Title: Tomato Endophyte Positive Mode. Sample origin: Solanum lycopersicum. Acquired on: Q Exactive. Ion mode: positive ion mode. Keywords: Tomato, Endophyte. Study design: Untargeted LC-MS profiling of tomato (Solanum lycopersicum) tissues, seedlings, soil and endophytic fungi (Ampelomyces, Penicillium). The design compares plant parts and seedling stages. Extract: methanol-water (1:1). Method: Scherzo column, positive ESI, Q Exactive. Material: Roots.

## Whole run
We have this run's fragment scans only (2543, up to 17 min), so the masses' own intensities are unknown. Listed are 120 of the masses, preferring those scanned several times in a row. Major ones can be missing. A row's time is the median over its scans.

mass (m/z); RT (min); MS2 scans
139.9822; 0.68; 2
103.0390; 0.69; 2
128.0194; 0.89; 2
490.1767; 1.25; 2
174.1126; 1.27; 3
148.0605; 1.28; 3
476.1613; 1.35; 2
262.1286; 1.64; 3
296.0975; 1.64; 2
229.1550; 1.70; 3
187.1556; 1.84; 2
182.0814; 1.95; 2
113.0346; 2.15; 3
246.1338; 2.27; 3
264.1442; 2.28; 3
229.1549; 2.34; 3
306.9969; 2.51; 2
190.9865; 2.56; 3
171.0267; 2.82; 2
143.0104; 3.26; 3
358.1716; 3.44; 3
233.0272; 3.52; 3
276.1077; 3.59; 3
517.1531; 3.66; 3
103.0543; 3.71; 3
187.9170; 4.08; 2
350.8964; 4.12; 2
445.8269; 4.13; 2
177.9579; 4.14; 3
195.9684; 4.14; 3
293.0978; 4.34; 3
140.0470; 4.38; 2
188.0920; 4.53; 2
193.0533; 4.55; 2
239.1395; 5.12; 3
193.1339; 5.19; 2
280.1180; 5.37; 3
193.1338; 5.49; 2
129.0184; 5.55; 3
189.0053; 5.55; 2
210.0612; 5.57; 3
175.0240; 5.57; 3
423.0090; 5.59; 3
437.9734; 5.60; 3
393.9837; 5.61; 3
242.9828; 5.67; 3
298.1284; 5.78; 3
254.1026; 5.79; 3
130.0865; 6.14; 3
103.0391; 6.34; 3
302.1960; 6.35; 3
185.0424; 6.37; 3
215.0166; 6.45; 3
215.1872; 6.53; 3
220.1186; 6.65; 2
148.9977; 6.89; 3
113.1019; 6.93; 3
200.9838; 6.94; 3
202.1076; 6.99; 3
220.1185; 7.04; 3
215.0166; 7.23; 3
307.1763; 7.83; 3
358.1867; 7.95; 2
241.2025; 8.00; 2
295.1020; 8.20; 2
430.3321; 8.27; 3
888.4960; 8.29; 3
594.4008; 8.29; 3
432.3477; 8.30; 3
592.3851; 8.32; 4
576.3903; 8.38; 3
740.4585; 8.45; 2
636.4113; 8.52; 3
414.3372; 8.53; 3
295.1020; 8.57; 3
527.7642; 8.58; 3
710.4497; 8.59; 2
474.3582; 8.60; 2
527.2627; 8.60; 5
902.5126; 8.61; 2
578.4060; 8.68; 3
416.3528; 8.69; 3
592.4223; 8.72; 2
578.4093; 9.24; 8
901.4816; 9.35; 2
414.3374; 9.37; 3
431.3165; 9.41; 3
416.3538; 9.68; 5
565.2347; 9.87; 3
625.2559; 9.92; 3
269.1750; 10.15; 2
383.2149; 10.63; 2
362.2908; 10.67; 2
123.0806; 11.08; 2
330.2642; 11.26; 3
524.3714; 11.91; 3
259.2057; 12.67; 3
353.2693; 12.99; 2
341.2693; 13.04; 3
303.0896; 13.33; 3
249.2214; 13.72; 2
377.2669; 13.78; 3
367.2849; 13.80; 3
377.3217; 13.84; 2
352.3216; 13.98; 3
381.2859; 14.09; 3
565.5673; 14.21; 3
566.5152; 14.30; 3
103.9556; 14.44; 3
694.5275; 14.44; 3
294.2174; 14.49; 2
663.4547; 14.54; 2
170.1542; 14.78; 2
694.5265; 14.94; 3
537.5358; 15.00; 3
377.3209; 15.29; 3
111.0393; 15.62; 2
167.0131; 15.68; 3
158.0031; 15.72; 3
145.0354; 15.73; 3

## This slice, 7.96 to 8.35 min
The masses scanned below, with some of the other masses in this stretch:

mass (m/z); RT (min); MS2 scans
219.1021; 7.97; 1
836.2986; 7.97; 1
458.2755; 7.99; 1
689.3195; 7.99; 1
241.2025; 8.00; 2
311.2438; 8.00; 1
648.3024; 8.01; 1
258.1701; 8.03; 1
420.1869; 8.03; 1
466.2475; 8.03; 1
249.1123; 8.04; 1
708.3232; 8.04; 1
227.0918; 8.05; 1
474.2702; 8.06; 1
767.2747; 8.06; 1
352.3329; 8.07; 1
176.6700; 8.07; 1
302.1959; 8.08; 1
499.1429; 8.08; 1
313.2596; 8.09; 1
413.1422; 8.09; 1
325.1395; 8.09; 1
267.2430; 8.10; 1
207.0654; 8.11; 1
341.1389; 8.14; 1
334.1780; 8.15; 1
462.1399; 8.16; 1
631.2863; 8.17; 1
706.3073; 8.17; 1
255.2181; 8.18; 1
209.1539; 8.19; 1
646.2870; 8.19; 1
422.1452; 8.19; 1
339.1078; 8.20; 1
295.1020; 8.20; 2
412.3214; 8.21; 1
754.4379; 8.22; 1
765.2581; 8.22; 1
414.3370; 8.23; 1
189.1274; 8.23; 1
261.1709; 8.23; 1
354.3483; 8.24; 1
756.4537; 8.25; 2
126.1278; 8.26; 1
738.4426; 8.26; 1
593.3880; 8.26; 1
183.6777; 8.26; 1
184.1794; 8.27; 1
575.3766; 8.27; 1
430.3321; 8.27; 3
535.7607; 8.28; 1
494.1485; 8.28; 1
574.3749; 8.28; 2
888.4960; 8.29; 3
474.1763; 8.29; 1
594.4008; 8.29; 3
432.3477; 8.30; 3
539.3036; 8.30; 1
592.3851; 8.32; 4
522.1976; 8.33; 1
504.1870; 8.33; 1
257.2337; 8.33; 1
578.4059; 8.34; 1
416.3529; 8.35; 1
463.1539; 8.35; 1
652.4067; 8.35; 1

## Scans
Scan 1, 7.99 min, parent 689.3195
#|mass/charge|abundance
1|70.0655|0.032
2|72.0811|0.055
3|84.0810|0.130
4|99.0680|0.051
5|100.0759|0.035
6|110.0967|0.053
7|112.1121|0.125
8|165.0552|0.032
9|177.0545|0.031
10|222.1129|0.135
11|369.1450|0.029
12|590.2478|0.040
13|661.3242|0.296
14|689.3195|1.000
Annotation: Neutral losses: CO to 661.3242. Best ion formula, uncertain: C37H45N4O9+.

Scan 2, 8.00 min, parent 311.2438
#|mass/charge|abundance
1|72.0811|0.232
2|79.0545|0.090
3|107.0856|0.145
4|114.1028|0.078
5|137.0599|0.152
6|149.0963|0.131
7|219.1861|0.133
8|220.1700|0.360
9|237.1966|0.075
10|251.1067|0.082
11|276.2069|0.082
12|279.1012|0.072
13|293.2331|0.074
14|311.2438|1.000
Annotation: Neutral losses: H2O to 293.2331, H2O + NH3 to 276.2069. Fragments with one fitting formula: 114.1028 C5H12N3+, 107.0856 C8H11+, 79.0545 C6H7+, 72.0811 C4H10N+. Ranked ion formulas (unconfirmed): C16H31N4O2+ 0.71.

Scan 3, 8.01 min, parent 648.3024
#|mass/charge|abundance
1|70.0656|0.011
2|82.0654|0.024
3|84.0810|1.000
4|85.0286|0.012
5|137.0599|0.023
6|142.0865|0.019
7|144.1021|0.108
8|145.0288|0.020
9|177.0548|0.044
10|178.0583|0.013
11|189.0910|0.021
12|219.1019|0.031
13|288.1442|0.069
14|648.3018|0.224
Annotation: Ranked ion formulas (unconfirmed): C33H46NO12+ 0.64. Under C33H46NO12+: peaks explained: 288.1442 C13H22NO6+, 177.0548 C10H9O3+.

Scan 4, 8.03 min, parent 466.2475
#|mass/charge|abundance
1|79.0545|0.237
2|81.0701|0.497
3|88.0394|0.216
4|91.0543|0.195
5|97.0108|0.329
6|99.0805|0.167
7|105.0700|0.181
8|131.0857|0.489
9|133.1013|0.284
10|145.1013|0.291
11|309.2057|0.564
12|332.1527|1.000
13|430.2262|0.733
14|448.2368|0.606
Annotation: Neutral losses: H2O to 448.2368, 2 H2O to 430.2262. Fragments with one fitting formula: 145.1013 C11H13+, 133.1013 C10H13+, 131.0857 C10H11+, 81.0701 C6H9+, 79.0545 C6H7+. Ranked ion formulas (unconfirmed): C21H40NO8S+ 0.52. If right, neutral C21H39NO8S, [M+H]+.

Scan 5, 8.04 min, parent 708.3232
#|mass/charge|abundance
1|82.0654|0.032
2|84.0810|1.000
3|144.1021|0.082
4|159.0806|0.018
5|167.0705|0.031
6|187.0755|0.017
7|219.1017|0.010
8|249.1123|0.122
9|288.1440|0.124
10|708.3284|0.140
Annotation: Ranked ion formulas (unconfirmed): C35H50NO14+ 0.60. Under C35H50NO14+: assigned product ions: 288.1440 C13H22NO6+, 249.1123 C14H17O4+.

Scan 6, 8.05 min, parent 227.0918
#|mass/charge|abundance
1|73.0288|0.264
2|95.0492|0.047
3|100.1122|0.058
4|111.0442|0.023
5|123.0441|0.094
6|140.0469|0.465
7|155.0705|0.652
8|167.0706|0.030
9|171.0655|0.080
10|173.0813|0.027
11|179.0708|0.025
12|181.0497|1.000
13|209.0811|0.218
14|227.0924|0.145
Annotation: Neutral losses: H2O to 209.0811, C2H6O to 181.0497. Fragments: 181.0497 C9H9O4+, 155.0705 C8H11O3+, 73.0288 C3H5O2+. Likely COc1cc(C(=O)CCO)cc(OC)c1O (C11H14O5, [M+H]+). Class: Organooxygen compounds.
Chance of each structure for C11H14O5 [M+H]+: COc1cc(C(=O)CCO)cc(OC)c1O, p=0.73 | not listed, p=0.27

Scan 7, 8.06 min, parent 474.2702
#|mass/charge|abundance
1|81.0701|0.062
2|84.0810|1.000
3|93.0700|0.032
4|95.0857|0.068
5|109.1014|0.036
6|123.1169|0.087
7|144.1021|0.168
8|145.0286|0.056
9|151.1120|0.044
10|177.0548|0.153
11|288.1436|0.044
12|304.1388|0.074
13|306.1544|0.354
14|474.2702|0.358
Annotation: Fragments with one fitting formula: 144.1021 C7H14NO2+, 123.1169 C9H15+, 95.0857 C7H11+, 84.0810 C5H10N+, 81.0701 C6H9+. Ranked ion formulas (unconfirmed): C23H40NO9+ 0.78.

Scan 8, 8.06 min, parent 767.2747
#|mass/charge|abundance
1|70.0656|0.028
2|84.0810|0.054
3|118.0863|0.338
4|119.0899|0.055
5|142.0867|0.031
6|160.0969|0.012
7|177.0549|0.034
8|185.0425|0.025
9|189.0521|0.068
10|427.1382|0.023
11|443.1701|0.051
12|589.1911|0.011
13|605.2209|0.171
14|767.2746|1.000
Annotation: Neutral losses: C6H10O5 to 605.2209, C12H20O10 to 443.1701. Fragments with one fitting formula: 142.0867 C7H12NO2+, 118.0863 C5H12NO2+, 84.0810 C5H10N+, 70.0656 C4H8N+.

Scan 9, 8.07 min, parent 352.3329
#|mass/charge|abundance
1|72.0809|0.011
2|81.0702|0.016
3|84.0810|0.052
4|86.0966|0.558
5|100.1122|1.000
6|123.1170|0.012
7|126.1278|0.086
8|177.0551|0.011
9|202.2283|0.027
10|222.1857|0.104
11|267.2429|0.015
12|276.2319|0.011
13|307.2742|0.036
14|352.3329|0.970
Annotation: Fragments with one fitting formula: 126.1278 C8H16N+, 100.1122 C6H14N+, 86.0966 C5H12N+, 84.0810 C5H10N+. Ranked ion formulas (unconfirmed): C21H42N3O+ 0.82. If right, neutral C21H41N3O, [M+H]+.

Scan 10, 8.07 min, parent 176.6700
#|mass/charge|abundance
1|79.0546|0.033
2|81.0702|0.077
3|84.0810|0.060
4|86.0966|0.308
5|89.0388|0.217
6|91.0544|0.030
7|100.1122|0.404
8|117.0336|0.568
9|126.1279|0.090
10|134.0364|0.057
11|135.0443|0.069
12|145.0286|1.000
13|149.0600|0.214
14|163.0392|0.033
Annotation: No annotation.

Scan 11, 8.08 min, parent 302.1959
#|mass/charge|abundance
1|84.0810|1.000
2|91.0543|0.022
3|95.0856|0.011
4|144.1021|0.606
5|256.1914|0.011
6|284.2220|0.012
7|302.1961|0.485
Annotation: Composition C15H28NO5+; not identified further. This scan alone may not settle the call.

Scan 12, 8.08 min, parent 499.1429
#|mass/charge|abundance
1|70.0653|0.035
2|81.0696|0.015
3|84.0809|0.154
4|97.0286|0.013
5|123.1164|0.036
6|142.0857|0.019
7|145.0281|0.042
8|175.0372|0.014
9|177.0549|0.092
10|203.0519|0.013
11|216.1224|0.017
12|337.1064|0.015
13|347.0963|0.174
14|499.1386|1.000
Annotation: Fragments with one fitting formula: 123.1164 C9H15+, 97.0286 C5H5O2+, 84.0809 C5H10N+, 81.0696 C6H9+, 70.0653 C4H8N+.

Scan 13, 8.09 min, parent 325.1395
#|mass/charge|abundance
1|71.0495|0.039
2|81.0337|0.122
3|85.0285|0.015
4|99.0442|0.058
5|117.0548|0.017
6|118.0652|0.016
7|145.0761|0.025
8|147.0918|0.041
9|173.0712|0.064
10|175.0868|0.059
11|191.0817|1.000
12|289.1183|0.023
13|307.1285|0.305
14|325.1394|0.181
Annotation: Neutral losses: H2O to 307.1285. Likely Quinoxalinedione + 2Methyl +, Cc1cc2[nH]c(=O)c(=O)n(CC(O)C(O)C(O)CO)c2cc1C (C15H20N2O6, [M+H]+). Class: Diazanaphthalenes.
Chance of each structure for C15H20N2O6 [M+H]+: Quinoxalinedione + 2Methyl +, Cc1cc2[nH]c(=O)c(=O)n(CC(O)C(O)C(O)CO)c2cc1C, p=0.84 | not listed, p=0.16

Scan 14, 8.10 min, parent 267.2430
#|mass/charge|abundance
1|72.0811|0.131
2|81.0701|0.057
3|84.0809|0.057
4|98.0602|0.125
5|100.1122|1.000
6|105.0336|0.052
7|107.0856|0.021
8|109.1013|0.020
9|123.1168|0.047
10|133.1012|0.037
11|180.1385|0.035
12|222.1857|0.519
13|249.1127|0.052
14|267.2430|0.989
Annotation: Neutral losses: C2H7N to 222.1857. Fragments with one fitting formula: 100.1122 C6H14N+, 98.0602 C5H8NO+, 84.0809 C5H10N+, 81.0701 C6H9+, 72.0811 C4H10N+. Ranked ion formulas (unconfirmed): C16H31N2O+ 0.49.

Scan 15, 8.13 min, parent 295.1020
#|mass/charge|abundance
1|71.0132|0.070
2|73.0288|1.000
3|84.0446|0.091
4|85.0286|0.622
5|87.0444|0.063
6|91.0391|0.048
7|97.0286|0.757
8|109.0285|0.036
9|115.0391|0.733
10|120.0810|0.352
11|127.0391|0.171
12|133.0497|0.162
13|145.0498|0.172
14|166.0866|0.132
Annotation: Neutral losses: C6H10O5 to 133.0497, C6H12O6 to 115.0391. Fragments with one fitting formula: 127.0391 C6H7O3+, 115.0391 C5H7O3+, 97.0286 C5H5O2+, 85.0286 C4H5O2+, 73.0288 C3H5O2+. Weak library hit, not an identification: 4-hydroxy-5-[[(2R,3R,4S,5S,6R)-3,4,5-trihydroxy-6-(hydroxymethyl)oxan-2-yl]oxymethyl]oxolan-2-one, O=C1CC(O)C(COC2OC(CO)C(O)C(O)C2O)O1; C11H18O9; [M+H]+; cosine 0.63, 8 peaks. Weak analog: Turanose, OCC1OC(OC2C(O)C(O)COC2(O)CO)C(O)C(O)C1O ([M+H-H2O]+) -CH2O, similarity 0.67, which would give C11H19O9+.

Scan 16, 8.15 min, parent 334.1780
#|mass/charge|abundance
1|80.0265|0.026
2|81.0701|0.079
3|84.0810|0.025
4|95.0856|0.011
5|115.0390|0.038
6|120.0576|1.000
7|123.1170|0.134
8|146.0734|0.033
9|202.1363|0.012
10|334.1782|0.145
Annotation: Fragment formulas: 123.1170 C9H15+, 120.0576 C5H11ClN+, 81.0701 C6H9+. Ion C16H29ClNO4+, likely [M+H]+ of C16H28ClNO4; structure open.
Chance of each structure for C16H28ClNO4 [M+H]+: CC1(C)CC(OC(=O)CCCC(=O)O)CC(C)(C)N1CCCl (in silico), p=0.14 | not listed, p=0.86

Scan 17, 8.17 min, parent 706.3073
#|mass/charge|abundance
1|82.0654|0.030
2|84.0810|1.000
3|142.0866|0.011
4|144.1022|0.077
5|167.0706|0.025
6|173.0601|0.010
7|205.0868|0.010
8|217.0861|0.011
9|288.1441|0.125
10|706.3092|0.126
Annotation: Fragments with one fitting formula: 144.1022 C7H14NO2+, 84.0810 C5H10N+. Ranked ion formulas (unconfirmed): C35H48NO14+ 0.61.

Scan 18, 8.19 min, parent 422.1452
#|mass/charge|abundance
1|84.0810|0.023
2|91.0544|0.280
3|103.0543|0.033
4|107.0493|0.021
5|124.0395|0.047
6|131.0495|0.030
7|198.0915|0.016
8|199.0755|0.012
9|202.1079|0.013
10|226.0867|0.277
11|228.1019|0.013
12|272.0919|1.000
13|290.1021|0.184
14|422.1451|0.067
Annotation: Peaks explained: 290.1021 C15H16NO5+, 272.0919 C15H14NO4+, 226.0867 C14H12NO2+, 91.0544 C7H7+. Formula only (level 4): ion C20H24NO9+; adduct uncertain.

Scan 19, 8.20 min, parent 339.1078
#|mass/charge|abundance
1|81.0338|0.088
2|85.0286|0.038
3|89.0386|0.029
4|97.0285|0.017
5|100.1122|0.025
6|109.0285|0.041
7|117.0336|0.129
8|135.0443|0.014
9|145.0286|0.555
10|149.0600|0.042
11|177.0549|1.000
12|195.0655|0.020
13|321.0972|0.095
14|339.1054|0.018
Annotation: Composition C16H19O8+; not identified further. Class: Cinnamic acids and derivatives.

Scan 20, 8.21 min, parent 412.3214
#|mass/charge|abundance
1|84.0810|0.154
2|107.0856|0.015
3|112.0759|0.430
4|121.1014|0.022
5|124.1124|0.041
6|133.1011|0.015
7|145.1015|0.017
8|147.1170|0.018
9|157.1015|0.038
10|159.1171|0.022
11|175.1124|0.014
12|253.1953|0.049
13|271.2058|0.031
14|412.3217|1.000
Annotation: Composition C27H42NO2+; not identified further. Class: Steroids and steroid derivatives.

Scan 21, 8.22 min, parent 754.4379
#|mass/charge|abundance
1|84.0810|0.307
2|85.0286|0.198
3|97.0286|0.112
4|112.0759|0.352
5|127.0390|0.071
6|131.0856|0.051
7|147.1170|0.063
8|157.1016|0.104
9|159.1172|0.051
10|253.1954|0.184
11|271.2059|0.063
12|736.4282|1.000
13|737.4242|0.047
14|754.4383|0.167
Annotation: Fragments: 736.4282 C39H62NO12+, 112.0759 C6H10NO+, 85.0286 C4H5O2+, 84.0810 C5H10N+. Ion C39H64NO13+, likely [M+H]+ of C39H63NO13; structure open. Class: Steroids and steroid derivatives.
Chance of each structure for C39H63NO13 [M+H]+: CC1CNC2(OC3CC4C5CC=C6CC(OC7OC(CO)C(OC8OC(CO)C(O)C(O)C8O)C(O)C7O)CCC6(C)C5CCC4(C)C3C2C)C(O)C1 (in silico), p=0.13 | not listed, p=0.87

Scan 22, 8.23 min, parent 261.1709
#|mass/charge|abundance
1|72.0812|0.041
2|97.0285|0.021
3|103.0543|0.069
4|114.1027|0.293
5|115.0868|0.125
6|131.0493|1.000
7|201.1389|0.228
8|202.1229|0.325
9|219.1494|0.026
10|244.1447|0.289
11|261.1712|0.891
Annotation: Assigned ions: 202.1229 C13H16NO+, 131.0493 C9H7O+, 114.1027 C5H12N3+. Ion C14H21N4O+, likely [M+H]+ of C14H20N4O; structure open. Class: Cinnamic acids and derivatives.
Chance of each structure for C14H20N4O [M+H]+: N-[4-(diaminomethylideneamino)butyl]-3-phenylprop-2-enamide, N=C(N)NCCCCNC(=O)C=Cc1ccccc1 (in silico), p=0.23 | not listed, p=0.77

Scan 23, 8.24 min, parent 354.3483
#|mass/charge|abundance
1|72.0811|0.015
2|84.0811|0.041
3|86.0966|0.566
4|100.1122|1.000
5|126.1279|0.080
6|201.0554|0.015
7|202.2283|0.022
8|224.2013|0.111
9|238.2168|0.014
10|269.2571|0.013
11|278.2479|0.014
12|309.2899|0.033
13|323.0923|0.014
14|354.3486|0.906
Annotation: Ranked ion formulas (unconfirmed): C21H44N3O+ 0.69. If right, neutral C21H43N3O, [M+H]+. Under C21H44N3O+: assigned ions: 224.2013 C14H26NO+, 126.1279 C8H16N+, 100.1122 C6H14N+, 86.0966 C5H12N+.

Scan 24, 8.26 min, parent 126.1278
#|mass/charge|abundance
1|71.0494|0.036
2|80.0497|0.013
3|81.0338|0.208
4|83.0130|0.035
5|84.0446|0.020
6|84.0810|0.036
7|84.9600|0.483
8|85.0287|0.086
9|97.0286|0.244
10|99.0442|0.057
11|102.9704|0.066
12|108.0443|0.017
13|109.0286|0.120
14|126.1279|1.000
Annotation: Best ion formula, uncertain: C8H16N+. Much of the strong signal is not assigned to this ion.

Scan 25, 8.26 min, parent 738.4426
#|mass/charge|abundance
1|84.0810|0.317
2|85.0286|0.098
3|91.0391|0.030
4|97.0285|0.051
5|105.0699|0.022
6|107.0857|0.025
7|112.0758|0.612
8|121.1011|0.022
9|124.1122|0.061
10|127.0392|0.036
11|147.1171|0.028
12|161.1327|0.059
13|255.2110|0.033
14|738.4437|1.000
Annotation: Composition C39H64NO12+; not identified further. Class: Steroids and steroid derivatives. This scan alone may not settle the call.

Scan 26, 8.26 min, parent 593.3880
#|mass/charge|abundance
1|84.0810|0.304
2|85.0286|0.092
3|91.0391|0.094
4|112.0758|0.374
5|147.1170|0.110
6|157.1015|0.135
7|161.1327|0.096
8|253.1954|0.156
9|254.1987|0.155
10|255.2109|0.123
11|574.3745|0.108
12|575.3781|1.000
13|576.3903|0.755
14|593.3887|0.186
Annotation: Neutral losses: H2O to 575.3781. Composition C33H54NO8+; not identified further. What was isolated is the M+1 isotope of that ion.

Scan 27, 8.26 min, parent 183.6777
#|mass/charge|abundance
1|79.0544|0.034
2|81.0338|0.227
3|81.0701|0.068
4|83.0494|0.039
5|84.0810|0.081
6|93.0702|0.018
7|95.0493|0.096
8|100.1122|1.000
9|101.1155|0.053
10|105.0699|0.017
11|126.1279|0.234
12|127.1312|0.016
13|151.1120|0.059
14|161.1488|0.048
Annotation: Not annotated.

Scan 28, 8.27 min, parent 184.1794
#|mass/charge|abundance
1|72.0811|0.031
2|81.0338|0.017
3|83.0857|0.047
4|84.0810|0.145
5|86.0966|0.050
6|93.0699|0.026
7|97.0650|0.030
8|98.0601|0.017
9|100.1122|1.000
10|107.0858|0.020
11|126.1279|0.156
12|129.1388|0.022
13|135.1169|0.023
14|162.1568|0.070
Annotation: Fragments with one fitting formula: 126.1279 C8H16N+, 100.1122 C6H14N+, 84.0810 C5H10N+.

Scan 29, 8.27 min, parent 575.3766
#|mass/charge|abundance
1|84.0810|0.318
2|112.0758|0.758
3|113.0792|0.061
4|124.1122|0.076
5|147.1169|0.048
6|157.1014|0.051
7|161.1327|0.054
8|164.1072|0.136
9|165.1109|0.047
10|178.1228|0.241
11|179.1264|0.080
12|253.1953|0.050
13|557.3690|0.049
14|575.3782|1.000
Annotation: Fragments with one fitting formula: 164.1072 C10H14NO+, 161.1327 C12H17+, 124.1122 C8H14N+, 112.0758 C6H10NO+, 84.0810 C5H10N+.

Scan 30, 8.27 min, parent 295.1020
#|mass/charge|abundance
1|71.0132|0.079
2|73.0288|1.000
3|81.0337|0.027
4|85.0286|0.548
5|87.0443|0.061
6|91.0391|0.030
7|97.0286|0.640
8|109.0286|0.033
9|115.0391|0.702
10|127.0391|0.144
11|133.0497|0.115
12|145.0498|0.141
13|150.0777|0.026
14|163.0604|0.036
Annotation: Fragments: 115.0391 C5H7O3+, 73.0288 C3H5O2+. Composition C11H19O9+; not identified further.

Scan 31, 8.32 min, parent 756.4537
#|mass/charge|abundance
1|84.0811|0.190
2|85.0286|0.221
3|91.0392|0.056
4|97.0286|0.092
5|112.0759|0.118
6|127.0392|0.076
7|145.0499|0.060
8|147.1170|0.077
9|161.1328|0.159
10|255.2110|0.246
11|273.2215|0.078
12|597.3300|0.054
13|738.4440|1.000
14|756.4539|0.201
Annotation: Ion C39H66NO13+, likely [M+H]+ of C39H65NO13; structure open. Class: Steroids and steroid derivatives.
Chance of each structure for C39H65NO13 [M+H]+: CC1CNC2(OC3CC4C5CCC6CC(OC7OC(CO)C(OC8OC(CO)C(O)C(O)C8O)C(O)C7O)CCC6(C)C5CCC4(C)C3C2C)C(O)C1 (in silico), p=0.07 | CC1CNC2(OC3CC4C5CCC6CC(OC7OC(CO)C(O)C(O)C7OC7OC(CO)C(O)C(O)C7O)CCC6(C)C5CCC4(C)C3C2C)C(O)C1 (in silico), p=0.06 | not listed, p=0.87

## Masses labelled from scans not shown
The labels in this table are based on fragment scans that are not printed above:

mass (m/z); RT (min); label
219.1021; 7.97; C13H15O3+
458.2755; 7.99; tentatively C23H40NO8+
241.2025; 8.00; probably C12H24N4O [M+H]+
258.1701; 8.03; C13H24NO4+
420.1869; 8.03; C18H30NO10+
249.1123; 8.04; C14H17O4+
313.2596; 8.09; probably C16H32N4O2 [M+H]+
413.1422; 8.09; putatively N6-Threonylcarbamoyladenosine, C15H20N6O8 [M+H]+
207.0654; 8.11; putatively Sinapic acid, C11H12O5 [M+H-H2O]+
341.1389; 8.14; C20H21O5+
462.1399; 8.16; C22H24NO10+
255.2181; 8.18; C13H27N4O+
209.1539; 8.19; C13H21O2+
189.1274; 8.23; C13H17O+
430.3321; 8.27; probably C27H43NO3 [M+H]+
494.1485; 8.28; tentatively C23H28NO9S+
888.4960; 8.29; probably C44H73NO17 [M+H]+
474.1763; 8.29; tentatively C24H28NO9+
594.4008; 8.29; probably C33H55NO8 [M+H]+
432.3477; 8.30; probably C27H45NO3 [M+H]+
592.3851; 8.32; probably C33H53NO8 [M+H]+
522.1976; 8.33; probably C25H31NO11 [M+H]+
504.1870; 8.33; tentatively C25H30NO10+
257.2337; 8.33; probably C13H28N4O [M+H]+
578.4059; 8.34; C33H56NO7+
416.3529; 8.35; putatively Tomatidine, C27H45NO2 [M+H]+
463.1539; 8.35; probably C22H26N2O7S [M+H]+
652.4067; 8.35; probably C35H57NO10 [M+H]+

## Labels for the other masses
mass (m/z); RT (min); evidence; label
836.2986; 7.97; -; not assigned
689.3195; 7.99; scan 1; tentatively C37H45N4O9+
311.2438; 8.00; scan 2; not assigned
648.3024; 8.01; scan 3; not assigned
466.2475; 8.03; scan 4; not assigned
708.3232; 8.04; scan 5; not assigned
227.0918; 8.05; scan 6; likely COc1cc(C(=O)CCO)cc(OC)c1O, C11H14O5 [M+H]+
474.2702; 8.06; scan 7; not assigned
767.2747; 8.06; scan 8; not assigned
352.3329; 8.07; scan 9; not assigned
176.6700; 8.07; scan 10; not assigned
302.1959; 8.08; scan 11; probably C15H28NO5+
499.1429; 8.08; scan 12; not assigned
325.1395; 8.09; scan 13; likely Quinoxalinedione + 2Methyl +, C15H20N2O6 [M+H]+
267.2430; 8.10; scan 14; not assigned
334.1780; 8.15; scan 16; probably C16H28ClNO4 [M+H]+
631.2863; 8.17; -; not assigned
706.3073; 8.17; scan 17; not assigned
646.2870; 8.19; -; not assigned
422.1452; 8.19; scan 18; C20H24NO9+
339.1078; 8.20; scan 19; C16H19O8+
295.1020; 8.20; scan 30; C11H19O9+
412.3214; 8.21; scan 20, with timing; probably [M+H-H2O]+ of the molecule that gives 430.3321 (C27H43NO3)
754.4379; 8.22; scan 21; probably C39H63NO13 [M+H]+
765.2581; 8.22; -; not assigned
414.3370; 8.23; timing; probably [M+H-H2O]+ of the molecule that gives 432.3477 (C27H45NO3)
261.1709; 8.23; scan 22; probably C14H20N4O [M+H]+
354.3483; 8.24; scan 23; not assigned
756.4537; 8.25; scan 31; probably C39H65NO13 [M+H]+
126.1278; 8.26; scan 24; tentatively C8H16N+ (the spectrum may be mixed)
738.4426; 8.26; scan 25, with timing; probably [M+H-H2O]+ of the molecule that gives 756.4537 (C39H65NO13)
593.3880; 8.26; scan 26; perhaps an isotope peak of C33H54NO8+
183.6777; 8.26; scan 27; not assigned
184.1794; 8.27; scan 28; not assigned
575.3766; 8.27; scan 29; not assigned
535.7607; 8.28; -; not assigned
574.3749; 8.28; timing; probably [M+H-H2O]+ of the molecule that gives 592.3851 (C33H53NO8)
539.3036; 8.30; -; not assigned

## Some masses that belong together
- At 8.25 min, 2 masses probably come from one molecule, C39H65NO13: 756.4537 [M+H]+ and 738.4426 [M+H-H2O]+.
- At 8.27 min, 2 masses probably come from one molecule, C27H43NO3: 430.3321 [M+H]+ and 412.3214 [M+H-H2O]+.
- At 8.30 min, 2 masses probably come from one molecule, C27H45NO3: 432.3477 [M+H]+ and 414.3370 [M+H-H2O]+.
- At 8.32 min, 2 masses probably come from one molecule, C33H53NO8: 592.3851 [M+H]+ and 574.3749 [M+H-H2O]+.